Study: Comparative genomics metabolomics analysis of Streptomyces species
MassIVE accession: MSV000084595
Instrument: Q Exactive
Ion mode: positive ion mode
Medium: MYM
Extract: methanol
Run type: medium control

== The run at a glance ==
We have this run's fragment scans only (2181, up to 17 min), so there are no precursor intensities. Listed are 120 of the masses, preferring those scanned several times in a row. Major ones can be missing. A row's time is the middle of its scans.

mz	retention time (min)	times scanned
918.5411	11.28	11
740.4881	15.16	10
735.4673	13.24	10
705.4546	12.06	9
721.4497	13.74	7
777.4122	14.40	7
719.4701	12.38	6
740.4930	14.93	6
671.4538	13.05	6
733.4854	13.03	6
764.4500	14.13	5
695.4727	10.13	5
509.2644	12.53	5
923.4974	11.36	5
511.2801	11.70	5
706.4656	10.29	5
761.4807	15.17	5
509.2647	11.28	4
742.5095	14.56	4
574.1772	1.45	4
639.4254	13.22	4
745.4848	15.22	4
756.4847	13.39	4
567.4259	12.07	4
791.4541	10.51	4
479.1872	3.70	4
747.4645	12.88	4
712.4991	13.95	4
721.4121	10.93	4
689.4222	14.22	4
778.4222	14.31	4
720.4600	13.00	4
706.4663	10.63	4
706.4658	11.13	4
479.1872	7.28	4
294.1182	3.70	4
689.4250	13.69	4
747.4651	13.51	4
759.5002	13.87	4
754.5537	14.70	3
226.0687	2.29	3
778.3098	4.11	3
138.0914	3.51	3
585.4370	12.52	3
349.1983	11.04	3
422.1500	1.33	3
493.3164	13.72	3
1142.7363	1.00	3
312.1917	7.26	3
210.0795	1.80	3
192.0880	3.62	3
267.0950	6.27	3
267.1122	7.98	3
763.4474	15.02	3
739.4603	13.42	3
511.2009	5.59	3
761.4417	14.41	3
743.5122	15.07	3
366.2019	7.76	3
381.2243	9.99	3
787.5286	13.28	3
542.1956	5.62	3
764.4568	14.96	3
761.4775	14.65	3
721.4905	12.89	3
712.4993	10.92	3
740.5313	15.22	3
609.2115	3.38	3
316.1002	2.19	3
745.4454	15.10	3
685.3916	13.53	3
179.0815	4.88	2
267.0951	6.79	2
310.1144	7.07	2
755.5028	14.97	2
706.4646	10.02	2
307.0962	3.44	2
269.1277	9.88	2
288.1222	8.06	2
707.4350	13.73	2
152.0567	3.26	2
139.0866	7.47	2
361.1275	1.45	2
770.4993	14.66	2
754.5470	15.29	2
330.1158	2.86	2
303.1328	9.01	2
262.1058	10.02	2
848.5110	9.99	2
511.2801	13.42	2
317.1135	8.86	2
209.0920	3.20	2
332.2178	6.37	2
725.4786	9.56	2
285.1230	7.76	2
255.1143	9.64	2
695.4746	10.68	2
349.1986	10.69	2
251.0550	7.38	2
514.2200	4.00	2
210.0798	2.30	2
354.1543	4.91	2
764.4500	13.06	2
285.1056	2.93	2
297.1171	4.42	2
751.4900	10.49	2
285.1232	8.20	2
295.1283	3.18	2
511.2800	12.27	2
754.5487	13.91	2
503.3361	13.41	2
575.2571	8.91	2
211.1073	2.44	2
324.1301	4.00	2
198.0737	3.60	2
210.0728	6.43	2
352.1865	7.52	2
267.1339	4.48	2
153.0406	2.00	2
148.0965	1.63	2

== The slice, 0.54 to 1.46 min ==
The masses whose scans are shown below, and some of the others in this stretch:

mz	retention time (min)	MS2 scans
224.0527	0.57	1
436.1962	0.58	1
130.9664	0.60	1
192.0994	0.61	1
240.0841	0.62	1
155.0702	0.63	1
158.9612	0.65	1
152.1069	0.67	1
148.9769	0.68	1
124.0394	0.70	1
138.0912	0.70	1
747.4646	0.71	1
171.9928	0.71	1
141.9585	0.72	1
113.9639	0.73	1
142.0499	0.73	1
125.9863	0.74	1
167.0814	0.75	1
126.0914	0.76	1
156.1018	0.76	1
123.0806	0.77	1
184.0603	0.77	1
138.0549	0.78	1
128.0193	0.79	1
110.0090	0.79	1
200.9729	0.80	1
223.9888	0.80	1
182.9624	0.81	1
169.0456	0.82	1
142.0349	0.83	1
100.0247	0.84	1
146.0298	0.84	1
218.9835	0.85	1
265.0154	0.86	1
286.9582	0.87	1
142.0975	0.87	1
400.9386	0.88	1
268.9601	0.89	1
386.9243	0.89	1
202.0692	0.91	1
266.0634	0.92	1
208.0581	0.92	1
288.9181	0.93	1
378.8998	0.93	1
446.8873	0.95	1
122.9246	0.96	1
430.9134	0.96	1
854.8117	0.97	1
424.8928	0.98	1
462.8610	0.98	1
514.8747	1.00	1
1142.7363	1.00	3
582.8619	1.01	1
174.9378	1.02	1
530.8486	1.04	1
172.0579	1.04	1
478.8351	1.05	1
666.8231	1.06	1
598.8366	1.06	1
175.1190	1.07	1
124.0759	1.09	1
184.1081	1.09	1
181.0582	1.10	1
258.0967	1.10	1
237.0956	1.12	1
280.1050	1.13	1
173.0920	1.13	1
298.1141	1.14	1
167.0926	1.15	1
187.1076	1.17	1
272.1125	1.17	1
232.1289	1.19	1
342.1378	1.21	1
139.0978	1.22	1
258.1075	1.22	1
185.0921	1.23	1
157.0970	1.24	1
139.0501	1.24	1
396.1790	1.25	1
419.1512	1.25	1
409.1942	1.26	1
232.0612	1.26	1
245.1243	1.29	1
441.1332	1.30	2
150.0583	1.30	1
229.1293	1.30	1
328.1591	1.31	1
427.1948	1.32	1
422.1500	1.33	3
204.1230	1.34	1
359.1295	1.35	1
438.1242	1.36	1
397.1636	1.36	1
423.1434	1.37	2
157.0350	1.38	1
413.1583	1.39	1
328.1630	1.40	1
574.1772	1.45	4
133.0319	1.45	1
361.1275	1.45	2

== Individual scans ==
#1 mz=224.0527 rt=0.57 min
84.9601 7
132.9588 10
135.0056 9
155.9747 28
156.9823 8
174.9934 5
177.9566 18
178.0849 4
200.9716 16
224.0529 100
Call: Ion formula C8H11NNaO5+; adduct and structure open. Another ion of the same compound would help confirm this.

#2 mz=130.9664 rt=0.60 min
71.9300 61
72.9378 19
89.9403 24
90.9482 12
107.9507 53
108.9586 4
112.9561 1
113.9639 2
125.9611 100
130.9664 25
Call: Reads as inorganic or metal-containing ion.

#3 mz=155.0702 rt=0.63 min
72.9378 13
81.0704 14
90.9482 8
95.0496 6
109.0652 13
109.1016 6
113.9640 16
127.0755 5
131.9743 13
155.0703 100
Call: Losses from the precursor: CO to 127.0755, CH2O2 to 109.0652, C2H4O2 to 95.0496, C2H2O3 to 81.0704. Low-mass fragments fit 127.0755 C7H11O2+, 109.0652 C7H9O+, 95.0496 C6H7O+, 81.0704 C6H9+.

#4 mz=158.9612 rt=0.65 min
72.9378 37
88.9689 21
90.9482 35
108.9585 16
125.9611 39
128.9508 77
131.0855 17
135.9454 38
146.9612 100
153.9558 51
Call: Reads as inorganic or metal-containing ion.

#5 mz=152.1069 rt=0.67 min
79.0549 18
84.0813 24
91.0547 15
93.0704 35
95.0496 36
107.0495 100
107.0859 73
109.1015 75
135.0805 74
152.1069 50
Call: Ion formula C9H14NO+; adduct and structure open.
Assigned peaks: m/z 79.0549 C6H7+; m/z 84.0813 C5H10N+; m/z 91.0547 C7H7+; m/z 93.0704 C7H9+; m/z 95.0496 C6H7O+; m/z 107.0495 C7H7O+; m/z 107.0859 C8H11+; m/z 109.1015 C8H13+; m/z 135.0805 C9H11O+; m/z 152.1069 C9H14NO+ precursor

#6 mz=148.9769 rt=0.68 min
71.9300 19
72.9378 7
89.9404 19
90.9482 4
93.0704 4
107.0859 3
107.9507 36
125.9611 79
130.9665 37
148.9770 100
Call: Reads as inorganic or metal-containing ion.

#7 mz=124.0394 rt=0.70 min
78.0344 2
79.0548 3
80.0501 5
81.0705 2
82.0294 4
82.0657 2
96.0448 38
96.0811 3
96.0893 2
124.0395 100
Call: Likely formula C6H5NO2 ([M+H]+, ion C6H6NO2+).
Assigned peaks: m/z 78.0344 C5H4N+; m/z 80.0501 C5H6N+; m/z 82.0294 C4H4NO+; m/z 96.0448 C5H6NO+; m/z 124.0395 C6H6NO2+ precursor

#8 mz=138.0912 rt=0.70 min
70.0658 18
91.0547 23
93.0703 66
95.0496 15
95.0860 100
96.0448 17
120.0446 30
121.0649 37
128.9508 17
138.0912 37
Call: Ion formula C8H12NO+; adduct and structure open.
Assigned peaks: m/z 70.0658 C4H8N+; m/z 91.0547 C7H7+; m/z 93.0703 C7H9+; m/z 95.0496 C6H7O+; m/z 95.0860 C7H11+; m/z 96.0448 C5H6NO+; m/z 121.0649 C8H9O+; m/z 138.0912 C8H12NO+ precursor

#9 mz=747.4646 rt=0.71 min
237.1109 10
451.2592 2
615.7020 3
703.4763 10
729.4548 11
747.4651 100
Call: [M+Na]+ of C40H68O11: Nigericin, COC1CC(CC2CCC(C)C(C(C)C(=O)O)O2)OC2(OC(C)(C3CCC(C)(C4OC(C5OC(O)(CO)C(C)CC5C)CC4C)O3)CC2C)C1C, or an isomer much like it.
Assigned peaks: m/z 237.1109 C11H18NaO4+; m/z 703.4763 C39H68NaO9+; m/z 729.4548 C40H66NaO10+; m/z 747.4651 C40H68NaO11+ precursor
Possible structures for C40H68O11 [M+Na]+ (probability): Nigericin, COC1CC(CC2CCC(C)C(C(C)C(=O)O)O2)OC2(OC(C)(C3CCC(C)(C4OC(C5OC(O)(CO)C(C)CC5C)CC4C)O3)CC2C)C1C: 0.22; Abierixin, COC1CC(CC(O)CCC(C)C=C(C)C(=O)O)OC2(OC(C)(C3CCC(C)(C4OC(C5OC(O)(CO)C(C)CC5C)CC4C)O3)CC2C)C1C: 0.10; COC1CC(CC2CCC(C)C(C(C)C(=O)O)O2)OC2(OC(C)(C3CCC(C)(C4OC(C5OC(O)(O)C(C)(O)CC5C)CC4C)C3)CC2C)C1C (in silico): 0.04; none of these: 0.64

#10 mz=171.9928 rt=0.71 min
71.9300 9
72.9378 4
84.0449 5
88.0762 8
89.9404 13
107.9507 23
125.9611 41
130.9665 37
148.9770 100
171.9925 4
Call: Reads as inorganic or metal-containing ion.

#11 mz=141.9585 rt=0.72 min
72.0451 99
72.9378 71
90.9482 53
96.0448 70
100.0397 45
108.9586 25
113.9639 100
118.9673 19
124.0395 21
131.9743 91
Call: Reads as inorganic or metal-containing ion.

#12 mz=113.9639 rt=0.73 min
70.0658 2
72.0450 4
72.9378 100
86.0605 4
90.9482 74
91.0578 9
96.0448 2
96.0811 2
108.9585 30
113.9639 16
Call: Probably not a sample metabolite as such: iron adduct ion, FeC2H4NO+.

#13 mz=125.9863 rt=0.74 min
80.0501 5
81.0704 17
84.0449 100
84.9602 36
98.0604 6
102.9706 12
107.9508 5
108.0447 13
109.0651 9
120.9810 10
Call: Reads as inorganic or metal-containing ion. A better scan would help confirm this.

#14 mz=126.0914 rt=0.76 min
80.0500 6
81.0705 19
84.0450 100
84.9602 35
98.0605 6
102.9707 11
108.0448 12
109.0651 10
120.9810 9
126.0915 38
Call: Likely formula C7H11NO ([M+H]+, ion C7H12NO+).
Assigned peaks: m/z 80.0500 C5H6N+; m/z 81.0705 C6H9+; m/z 84.0450 C4H6NO+; m/z 98.0605 C5H8NO+; m/z 109.0651 C7H9O+; m/z 126.0915 C7H12NO+ precursor

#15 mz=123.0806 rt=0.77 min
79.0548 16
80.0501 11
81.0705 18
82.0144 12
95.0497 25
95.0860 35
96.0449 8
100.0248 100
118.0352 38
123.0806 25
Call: Ion formula probably C8H11O+. Another ion of the same compound would help confirm this.

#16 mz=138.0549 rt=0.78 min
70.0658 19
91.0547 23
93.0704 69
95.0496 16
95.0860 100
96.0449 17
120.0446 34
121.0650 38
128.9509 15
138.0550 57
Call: Ion formula C7H8NO2+; adduct and structure open.

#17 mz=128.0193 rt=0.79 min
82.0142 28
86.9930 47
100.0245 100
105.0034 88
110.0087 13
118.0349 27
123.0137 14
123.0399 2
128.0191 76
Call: Probably not a sample metabolite as such: magnesium adduct ion, MgC3H6NO3+.

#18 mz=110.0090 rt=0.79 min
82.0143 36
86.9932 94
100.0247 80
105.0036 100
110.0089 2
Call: Probably not a sample metabolite as such: magnesium adduct ion, MgC3H4NO2+.

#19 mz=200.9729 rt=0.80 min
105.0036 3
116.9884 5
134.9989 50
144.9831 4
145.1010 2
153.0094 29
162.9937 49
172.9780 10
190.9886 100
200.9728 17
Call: Probably not a sample metabolite as such: calcium adduct ion, CaC8H3NO3+.

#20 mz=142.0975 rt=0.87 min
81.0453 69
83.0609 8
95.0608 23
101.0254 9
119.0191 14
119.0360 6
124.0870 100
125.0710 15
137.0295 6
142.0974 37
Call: Histidinol, C6H11N3O, [M+H]+, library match (level 2). SMILES NC(CO)Cc1cnc[nH]1. Class: Organonitrogen compounds.
Assigned peaks: m/z 81.0453 C4H5N2+ from *Cc1cnc[nH]1; m/z 83.0609 C4H7N2+ from *Cc1cnc[nH]1; m/z 95.0608 C5H7N2+; m/z 124.0870 C6H10N3+; m/z 125.0710 C6H9N2O+; m/z 142.0974 C6H12N3O+ precursor

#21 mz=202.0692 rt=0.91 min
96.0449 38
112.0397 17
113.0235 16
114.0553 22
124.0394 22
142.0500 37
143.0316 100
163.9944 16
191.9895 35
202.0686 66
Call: Likely formula C6H13NO5 ([M+Na]+, ion C6H13NNaO5+).
Assigned peaks: m/z 96.0449 C5H6NO+; m/z 112.0397 C5H6NO2+; m/z 113.0235 C5H5O3+; m/z 114.0553 C5H8NO2+; m/z 124.0394 C6H6NO2+; m/z 142.0500 C6H8NO3+; m/z 143.0316 C4H8NaO4+; m/z 202.0686 C6H13NNaO5+ precursor

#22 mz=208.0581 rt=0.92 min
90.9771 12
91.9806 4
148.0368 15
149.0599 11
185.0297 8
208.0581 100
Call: Ion formula C8H11NNaO4+; adduct and structure open. Another ion of the same compound would help confirm this.

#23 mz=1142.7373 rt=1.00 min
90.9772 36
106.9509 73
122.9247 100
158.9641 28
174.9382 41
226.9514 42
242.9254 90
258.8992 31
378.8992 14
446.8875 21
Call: Probably not a sample metabolite as such: salt cluster ion, C16H16O32Na15K2+.

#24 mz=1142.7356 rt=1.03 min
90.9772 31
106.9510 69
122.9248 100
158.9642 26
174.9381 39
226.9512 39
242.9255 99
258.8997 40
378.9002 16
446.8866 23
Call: Probably not a sample metabolite as such: salt cluster ion, C16H16O32Na15K2+.

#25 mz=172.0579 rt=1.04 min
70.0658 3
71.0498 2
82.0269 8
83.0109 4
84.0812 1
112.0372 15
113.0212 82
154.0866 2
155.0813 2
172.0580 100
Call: Likely formula C5H11NO4 ([M+Na]+, ion C5H11NNaO4+). Class: Organooxygen compounds.
Assigned peaks: m/z 70.0658 C4H8N+; m/z 82.0269 C2H5NNaO+; m/z 83.0109 C2H4NaO2+; m/z 112.0372 C3H7NNaO2+; m/z 113.0212 C3H6NaO3+; m/z 172.0580 C5H11NNaO4+ precursor
Possible structures for C5H11NO4 [M+Na]+ (probability): 3-amino-5-(hydroxymethyl)oxolane-2,4-diol, NC1C(O)OC(CO)C1O: 0.13; beta-lyxofuranosylamine, NC1OC(CO)C(O)C1O: 0.09; 4-amino-4-deoxy-arabinopyranose, NC1COC(O)C(O)C1O: 0.05; 2-amino-3,4,5-trihydroxypentanal, NC(C=O)C(O)C(O)CO: 0.04; 3-aminooxane-2,4,5-triol, NC1C(O)OCC(O)C1O: 0.03; none of these: 0.66

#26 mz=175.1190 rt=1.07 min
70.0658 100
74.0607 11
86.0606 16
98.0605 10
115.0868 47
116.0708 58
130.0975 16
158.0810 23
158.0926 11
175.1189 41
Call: Ion formula C6H15N4O2+; adduct and structure open.
Assigned peaks: m/z 70.0658 C4H8N+; m/z 74.0607 C3H8NO+; m/z 86.0606 C4H8NO+; m/z 98.0605 C5H8NO+; m/z 115.0868 C5H11N2O+; m/z 116.0708 C5H10NO2+; m/z 130.0975 C5H12N3O+; m/z 158.0926 C6H12N3O2+; m/z 175.1189 C6H15N4O2+ precursor

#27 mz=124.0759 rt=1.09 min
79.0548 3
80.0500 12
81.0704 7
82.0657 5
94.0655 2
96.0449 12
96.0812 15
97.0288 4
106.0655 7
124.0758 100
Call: Ion formula C7H10NO+; adduct and structure open.
Assigned peaks: m/z 79.0548 C6H7+; m/z 80.0500 C5H6N+; m/z 81.0704 C6H9+; m/z 82.0657 C5H8N+; m/z 94.0655 C6H8N+; m/z 96.0449 C5H6NO+; m/z 96.0812 C6H10N+; m/z 106.0655 C7H8N+; m/z 124.0758 C7H10NO+ precursor

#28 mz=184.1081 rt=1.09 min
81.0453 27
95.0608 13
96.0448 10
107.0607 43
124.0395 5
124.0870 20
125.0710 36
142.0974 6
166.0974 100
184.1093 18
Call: Likely formula C8H13N3O2 ([M+H]+, ion C8H14N3O2+).
Assigned peaks: m/z 81.0453 C4H5N2+; m/z 95.0608 C5H7N2+; m/z 96.0448 C5H6NO+; m/z 107.0607 C6H7N2+; m/z 124.0395 C6H6NO2+; m/z 124.0870 C6H10N3+; m/z 125.0710 C6H9N2O+; m/z 142.0974 C6H12N3O+; m/z 166.0974 C8H12N3O+; m/z 184.1093 C8H14N3O2+ precursor
Possible structures for C8H13N3O2 [M+H]+ (probability): N-[(2S)-1-hydroxy-3-(1H-imidazol-5-yl)propan-2-yl]acetamide, CC(=O)NC(CO)Cc1c[nH]cn1 (in silico): 0.21; none of these: 0.79

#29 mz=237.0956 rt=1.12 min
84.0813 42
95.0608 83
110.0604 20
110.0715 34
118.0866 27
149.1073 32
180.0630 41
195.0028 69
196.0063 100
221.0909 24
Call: Likely formula C8H14N4O3 ([M+Na]+, ion C8H14N4NaO3+). Another ion of the same compound would help confirm this.
Assigned peaks: m/z 84.0813 C5H10N+; m/z 95.0608 C5H7N2+; m/z 110.0604 C6H8NO+; m/z 110.0715 C5H8N3+; m/z 118.0866 C5H12NO2+; m/z 180.0630 C7H11NNaO3+

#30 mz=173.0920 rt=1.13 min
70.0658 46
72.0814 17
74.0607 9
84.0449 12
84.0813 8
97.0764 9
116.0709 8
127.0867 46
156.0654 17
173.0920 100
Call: Ion formula C7H13N2O3+; adduct and structure open.
Assigned peaks: m/z 70.0658 C4H8N+; m/z 72.0814 C4H10N+; m/z 74.0607 C3H8NO+; m/z 84.0449 C4H6NO+; m/z 84.0813 C5H10N+; m/z 97.0764 C5H9N2+; m/z 116.0709 C5H10NO2+; m/z 127.0867 C6H11N2O+; m/z 156.0654 C7H10NO3+; m/z 173.0920 C7H13N2O3+ precursor

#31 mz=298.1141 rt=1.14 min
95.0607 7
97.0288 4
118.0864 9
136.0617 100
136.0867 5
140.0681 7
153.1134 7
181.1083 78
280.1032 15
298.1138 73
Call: Ion formula C11H16N5O5+; adduct and structure open.
Assigned peaks: m/z 95.0607 C5H7N2+; m/z 118.0864 C5H12NO2+; m/z 136.0617 C5H6N5+; m/z 136.0867 C7H10N3+; m/z 153.1134 C7H13N4+; m/z 181.1083 C8H13N4O+; m/z 298.1138 C11H16N5O5+ precursor

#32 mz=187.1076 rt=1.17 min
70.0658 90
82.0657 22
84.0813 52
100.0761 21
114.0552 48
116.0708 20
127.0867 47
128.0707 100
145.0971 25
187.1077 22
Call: Ion formula C8H15N2O3+; adduct and structure open. Class: Carboxylic acids and derivatives.
Assigned peaks: m/z 70.0658 C4H8N+; m/z 82.0657 C5H8N+; m/z 84.0813 C5H10N+; m/z 100.0761 C5H10NO+; m/z 114.0552 C5H8NO2+; m/z 116.0708 C5H10NO2+; m/z 127.0867 C6H11N2O+; m/z 128.0707 C6H10NO2+; m/z 145.0971 C6H13N2O2+; m/z 187.1077 C8H15N2O3+ precursor

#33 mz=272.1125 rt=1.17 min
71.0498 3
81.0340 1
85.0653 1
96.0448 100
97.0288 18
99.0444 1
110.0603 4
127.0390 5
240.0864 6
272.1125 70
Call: Ion formula C12H18NO6+; adduct and structure open. Class: Organooxygen compounds.
Assigned peaks: m/z 96.0448 C5H6NO+; m/z 97.0288 C5H5O2+; m/z 127.0390 C6H7O3+; m/z 240.0864 C11H14NO5+; m/z 272.1125 C12H18NO6+ precursor

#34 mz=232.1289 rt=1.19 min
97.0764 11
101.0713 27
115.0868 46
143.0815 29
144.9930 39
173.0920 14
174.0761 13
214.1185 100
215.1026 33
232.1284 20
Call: Likely formula C9H17N3O4 ([M+H]+, ion C9H18N3O4+). Class: Carboxylic acids and derivatives.
Assigned peaks: m/z 97.0764 C5H9N2+; m/z 101.0713 C4H9N2O+; m/z 115.0868 C5H11N2O+; m/z 143.0815 C6H11N2O2+; m/z 173.0920 C7H13N2O3+; m/z 174.0761 C7H12NO4+; m/z 214.1185 C9H16N3O3+; m/z 215.1026 C9H15N2O4+; m/z 232.1284 C9H18N3O4+ precursor

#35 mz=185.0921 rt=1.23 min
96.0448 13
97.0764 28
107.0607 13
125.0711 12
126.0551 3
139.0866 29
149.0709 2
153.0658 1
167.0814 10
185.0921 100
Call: Ion formula C8H13N2O3+; adduct and structure open.
Assigned peaks: m/z 96.0448 C5H6NO+; m/z 97.0764 C5H9N2+; m/z 107.0607 C6H7N2+; m/z 125.0711 C6H9N2O+; m/z 126.0551 C6H8NO2+; m/z 139.0866 C7H11N2O+; m/z 149.0709 C8H9N2O+; m/z 153.0658 C7H9N2O2+; m/z 167.0814 C8H11N2O2+; m/z 185.0921 C8H13N2O3+ precursor

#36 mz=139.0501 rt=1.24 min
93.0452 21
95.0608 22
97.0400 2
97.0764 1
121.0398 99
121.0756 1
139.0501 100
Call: [M+H]+ of C6H6N2O2, probably Urocanic acid, O=C(O)C=Cc1cnc[nH]1. Class: Azoles.
Assigned peaks: m/z 93.0452 C5H5N2+; m/z 95.0608 C5H7N2+; m/z 121.0398 C6H5N2O+; m/z 139.0501 C6H7N2O2+ precursor
Possible structures for C6H6N2O2 [M+H]+ (probability): Urocanic acid, O=C(O)C=Cc1cnc[nH]1: 0.81; none of these: 0.19

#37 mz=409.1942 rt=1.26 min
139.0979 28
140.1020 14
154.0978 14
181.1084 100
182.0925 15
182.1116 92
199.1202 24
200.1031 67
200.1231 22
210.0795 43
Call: Low-mass fragments fit 154.0978 C7H12N3O+, 139.0979 C6H11N4+.

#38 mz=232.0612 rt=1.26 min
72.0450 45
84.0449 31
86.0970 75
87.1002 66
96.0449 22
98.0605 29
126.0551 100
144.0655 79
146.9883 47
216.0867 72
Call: [M+Na]+ of C7H15NO4S, probably 3[N-Morpholino]propane sulfonic acid, O=S(=O)(O)CCCN1CCOCC1. A better scan would help confirm this.
Assigned peaks: m/z 72.0450 C3H6NO+; m/z 84.0449 C4H6NO+; m/z 86.0970 C5H12N+; m/z 96.0449 C5H6NO+; m/z 98.0605 C5H8NO+; m/z 126.0551 C6H8NO2+; m/z 144.0655 C6H10NO3+
Possible structures for C7H15NO4S [M+Na]+ (probability): 3[N-Morpholino]propane sulfonic acid, O=S(=O)(O)CCCN1CCOCC1: 0.83; none of these: 0.17

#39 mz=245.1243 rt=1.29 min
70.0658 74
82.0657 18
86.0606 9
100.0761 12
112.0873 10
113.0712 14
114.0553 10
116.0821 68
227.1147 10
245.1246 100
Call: Ion formula C9H17N4O4+; adduct and structure open.
Assigned peaks: m/z 70.0658 C4H8N+; m/z 82.0657 C5H8N+; m/z 86.0606 C4H8NO+; m/z 100.0761 C5H10NO+; m/z 112.0873 C5H10N3+; m/z 113.0712 C5H9N2O+; m/z 114.0553 C5H8NO2+; m/z 116.0821 C4H10N3O+; m/z 227.1147 C9H15N4O3+; m/z 245.1246 C9H17N4O4+ precursor
Possible structures for C9H16N4O4 [M+H]+ (probability): N=C(N)NCCC(O)C(C(=O)O)N1CCC1=O: 0.11; none of these: 0.89

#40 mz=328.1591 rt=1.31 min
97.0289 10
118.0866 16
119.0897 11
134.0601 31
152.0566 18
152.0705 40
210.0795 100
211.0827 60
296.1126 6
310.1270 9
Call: Low-mass fragments fit 152.0705 C8H10NO2+, 118.0866 C5H12NO2+, 97.0289 C5H5O2+.

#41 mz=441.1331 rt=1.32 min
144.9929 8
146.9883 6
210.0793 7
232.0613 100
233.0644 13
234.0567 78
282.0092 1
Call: Comes out with scan 38, and together they fit one molecule, C7H15NO4S, as [M+Na]+ there and [2M+Na]+ here. The ion is then C14H30N2NaO8S2+.
Assigned peaks: m/z 144.9929 C3H6NaO3S+; m/z 210.0793 C7H16NO4S+

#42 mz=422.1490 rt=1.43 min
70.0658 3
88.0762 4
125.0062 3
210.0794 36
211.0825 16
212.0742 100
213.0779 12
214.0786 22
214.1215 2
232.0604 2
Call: Unassigned.

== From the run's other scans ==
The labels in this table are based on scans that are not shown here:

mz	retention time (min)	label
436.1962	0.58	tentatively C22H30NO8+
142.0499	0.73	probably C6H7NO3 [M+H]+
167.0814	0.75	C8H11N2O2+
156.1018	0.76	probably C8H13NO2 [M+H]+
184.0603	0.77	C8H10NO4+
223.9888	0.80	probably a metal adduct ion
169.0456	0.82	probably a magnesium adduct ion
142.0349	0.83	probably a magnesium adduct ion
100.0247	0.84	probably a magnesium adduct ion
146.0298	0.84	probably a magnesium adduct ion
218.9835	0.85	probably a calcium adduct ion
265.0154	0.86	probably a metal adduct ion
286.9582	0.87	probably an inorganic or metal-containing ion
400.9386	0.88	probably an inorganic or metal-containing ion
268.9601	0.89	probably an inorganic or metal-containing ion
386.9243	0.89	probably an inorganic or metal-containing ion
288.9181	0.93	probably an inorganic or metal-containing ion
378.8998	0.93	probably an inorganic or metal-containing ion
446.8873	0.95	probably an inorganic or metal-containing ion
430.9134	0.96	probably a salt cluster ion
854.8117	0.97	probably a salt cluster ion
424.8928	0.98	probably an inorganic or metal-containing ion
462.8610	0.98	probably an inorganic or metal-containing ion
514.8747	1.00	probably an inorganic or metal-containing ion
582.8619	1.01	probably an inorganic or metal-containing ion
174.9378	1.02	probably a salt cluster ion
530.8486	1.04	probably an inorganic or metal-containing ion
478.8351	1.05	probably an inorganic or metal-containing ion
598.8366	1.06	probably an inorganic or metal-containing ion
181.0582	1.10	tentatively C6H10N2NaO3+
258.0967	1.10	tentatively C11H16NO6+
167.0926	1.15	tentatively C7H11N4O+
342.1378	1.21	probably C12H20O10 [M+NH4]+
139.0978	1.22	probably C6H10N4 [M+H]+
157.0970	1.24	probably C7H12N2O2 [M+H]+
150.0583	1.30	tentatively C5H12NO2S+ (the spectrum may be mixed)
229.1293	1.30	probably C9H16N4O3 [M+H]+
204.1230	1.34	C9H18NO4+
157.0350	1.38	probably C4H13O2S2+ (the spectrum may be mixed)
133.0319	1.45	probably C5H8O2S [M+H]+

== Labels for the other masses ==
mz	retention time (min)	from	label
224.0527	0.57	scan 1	probably C8H11NNaO5+
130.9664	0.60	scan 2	probably an inorganic or metal-containing ion
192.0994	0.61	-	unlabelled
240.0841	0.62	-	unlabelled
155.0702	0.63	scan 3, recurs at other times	unlabelled (perhaps background, or a peak's tail)
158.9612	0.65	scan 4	probably an inorganic or metal-containing ion
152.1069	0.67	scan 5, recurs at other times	C9H14NO+ (perhaps background, or a peak's tail)
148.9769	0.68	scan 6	probably an inorganic or metal-containing ion
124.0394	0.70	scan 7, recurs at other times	probably C6H5NO2 [M+H]+ (perhaps background, or a peak's tail)
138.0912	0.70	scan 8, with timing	probably [M+H-H2O]+ of the molecule that gives 156.1018 (C8H13NO2)
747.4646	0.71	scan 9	Nigericin or an isomer, C40H68O11 [M+Na]+
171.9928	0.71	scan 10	probably an inorganic or metal-containing ion
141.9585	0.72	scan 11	probably an inorganic or metal-containing ion
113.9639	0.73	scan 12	probably an iron adduct ion
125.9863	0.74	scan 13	probably an inorganic or metal-containing ion
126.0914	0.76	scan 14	probably C7H11NO [M+H]+
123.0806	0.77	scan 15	tentatively C8H11O+
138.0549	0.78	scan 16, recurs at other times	probably C7H8NO2+ (perhaps background, or a peak's tail)
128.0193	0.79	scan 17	probably a magnesium adduct ion
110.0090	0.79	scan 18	probably a magnesium adduct ion
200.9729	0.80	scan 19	probably a calcium adduct ion
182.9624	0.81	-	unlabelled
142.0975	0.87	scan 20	putatively Histidinol, C6H11N3O [M+H]+
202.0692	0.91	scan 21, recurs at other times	probably C6H13NO5 [M+Na]+ (perhaps background, or a peak's tail)
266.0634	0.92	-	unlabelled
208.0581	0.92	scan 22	probably C8H11NNaO4+
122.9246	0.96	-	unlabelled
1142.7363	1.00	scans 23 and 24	probably a salt cluster ion
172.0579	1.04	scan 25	probably C5H11NO4 [M+Na]+
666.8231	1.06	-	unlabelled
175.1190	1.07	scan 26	C6H15N4O2+
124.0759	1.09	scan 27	C7H10NO+
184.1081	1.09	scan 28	probably C8H13N3O2 [M+H]+
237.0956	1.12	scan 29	probably C8H14N4O3 [M+Na]+
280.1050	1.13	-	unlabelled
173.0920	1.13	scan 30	C7H13N2O3+
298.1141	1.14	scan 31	C11H16N5O5+
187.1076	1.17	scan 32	C8H15N2O3+
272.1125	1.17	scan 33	C12H18NO6+
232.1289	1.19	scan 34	probably C9H17N3O4 [M+H]+
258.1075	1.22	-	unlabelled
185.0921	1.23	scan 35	C8H13N2O3+
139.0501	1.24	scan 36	likely Urocanic acid, C6H6N2O2 [M+H]+
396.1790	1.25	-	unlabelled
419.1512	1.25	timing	probably [2M+H]+ of the molecule that gives 232.0612 (likely 3[N-Morpholino]propane sulfonic acid), usually a lab contaminant
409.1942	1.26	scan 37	unlabelled
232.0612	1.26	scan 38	likely 3[N-Morpholino]propane sulfonic acid, C7H15NO4S [M+Na]+, usually a lab contaminant
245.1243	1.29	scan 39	C9H17N4O4+
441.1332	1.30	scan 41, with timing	probably [2M+Na]+ of the molecule that gives 232.0612 (likely 3[N-Morpholino]propane sulfonic acid), usually a lab contaminant
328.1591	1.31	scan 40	unlabelled
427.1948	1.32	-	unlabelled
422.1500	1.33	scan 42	unlabelled
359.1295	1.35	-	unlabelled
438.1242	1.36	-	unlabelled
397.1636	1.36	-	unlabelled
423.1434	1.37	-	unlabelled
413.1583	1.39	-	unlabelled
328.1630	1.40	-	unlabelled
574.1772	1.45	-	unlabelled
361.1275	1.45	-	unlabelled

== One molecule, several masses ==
- At 0.76 min, 2 masses probably come from one molecule, C8H13NO2: 156.1018 [M+H]+ and 138.0912 [M+H-H2O]+.
- At 1.26 min, 3 masses probably come from one molecule, likely 3[N-Morpholino]propane sulfonic acid (C7H15NO4S), usually a lab contaminant: 232.0612 [M+Na]+, 419.1512 [2M+H]+ and 441.1332 [2M+Na]+.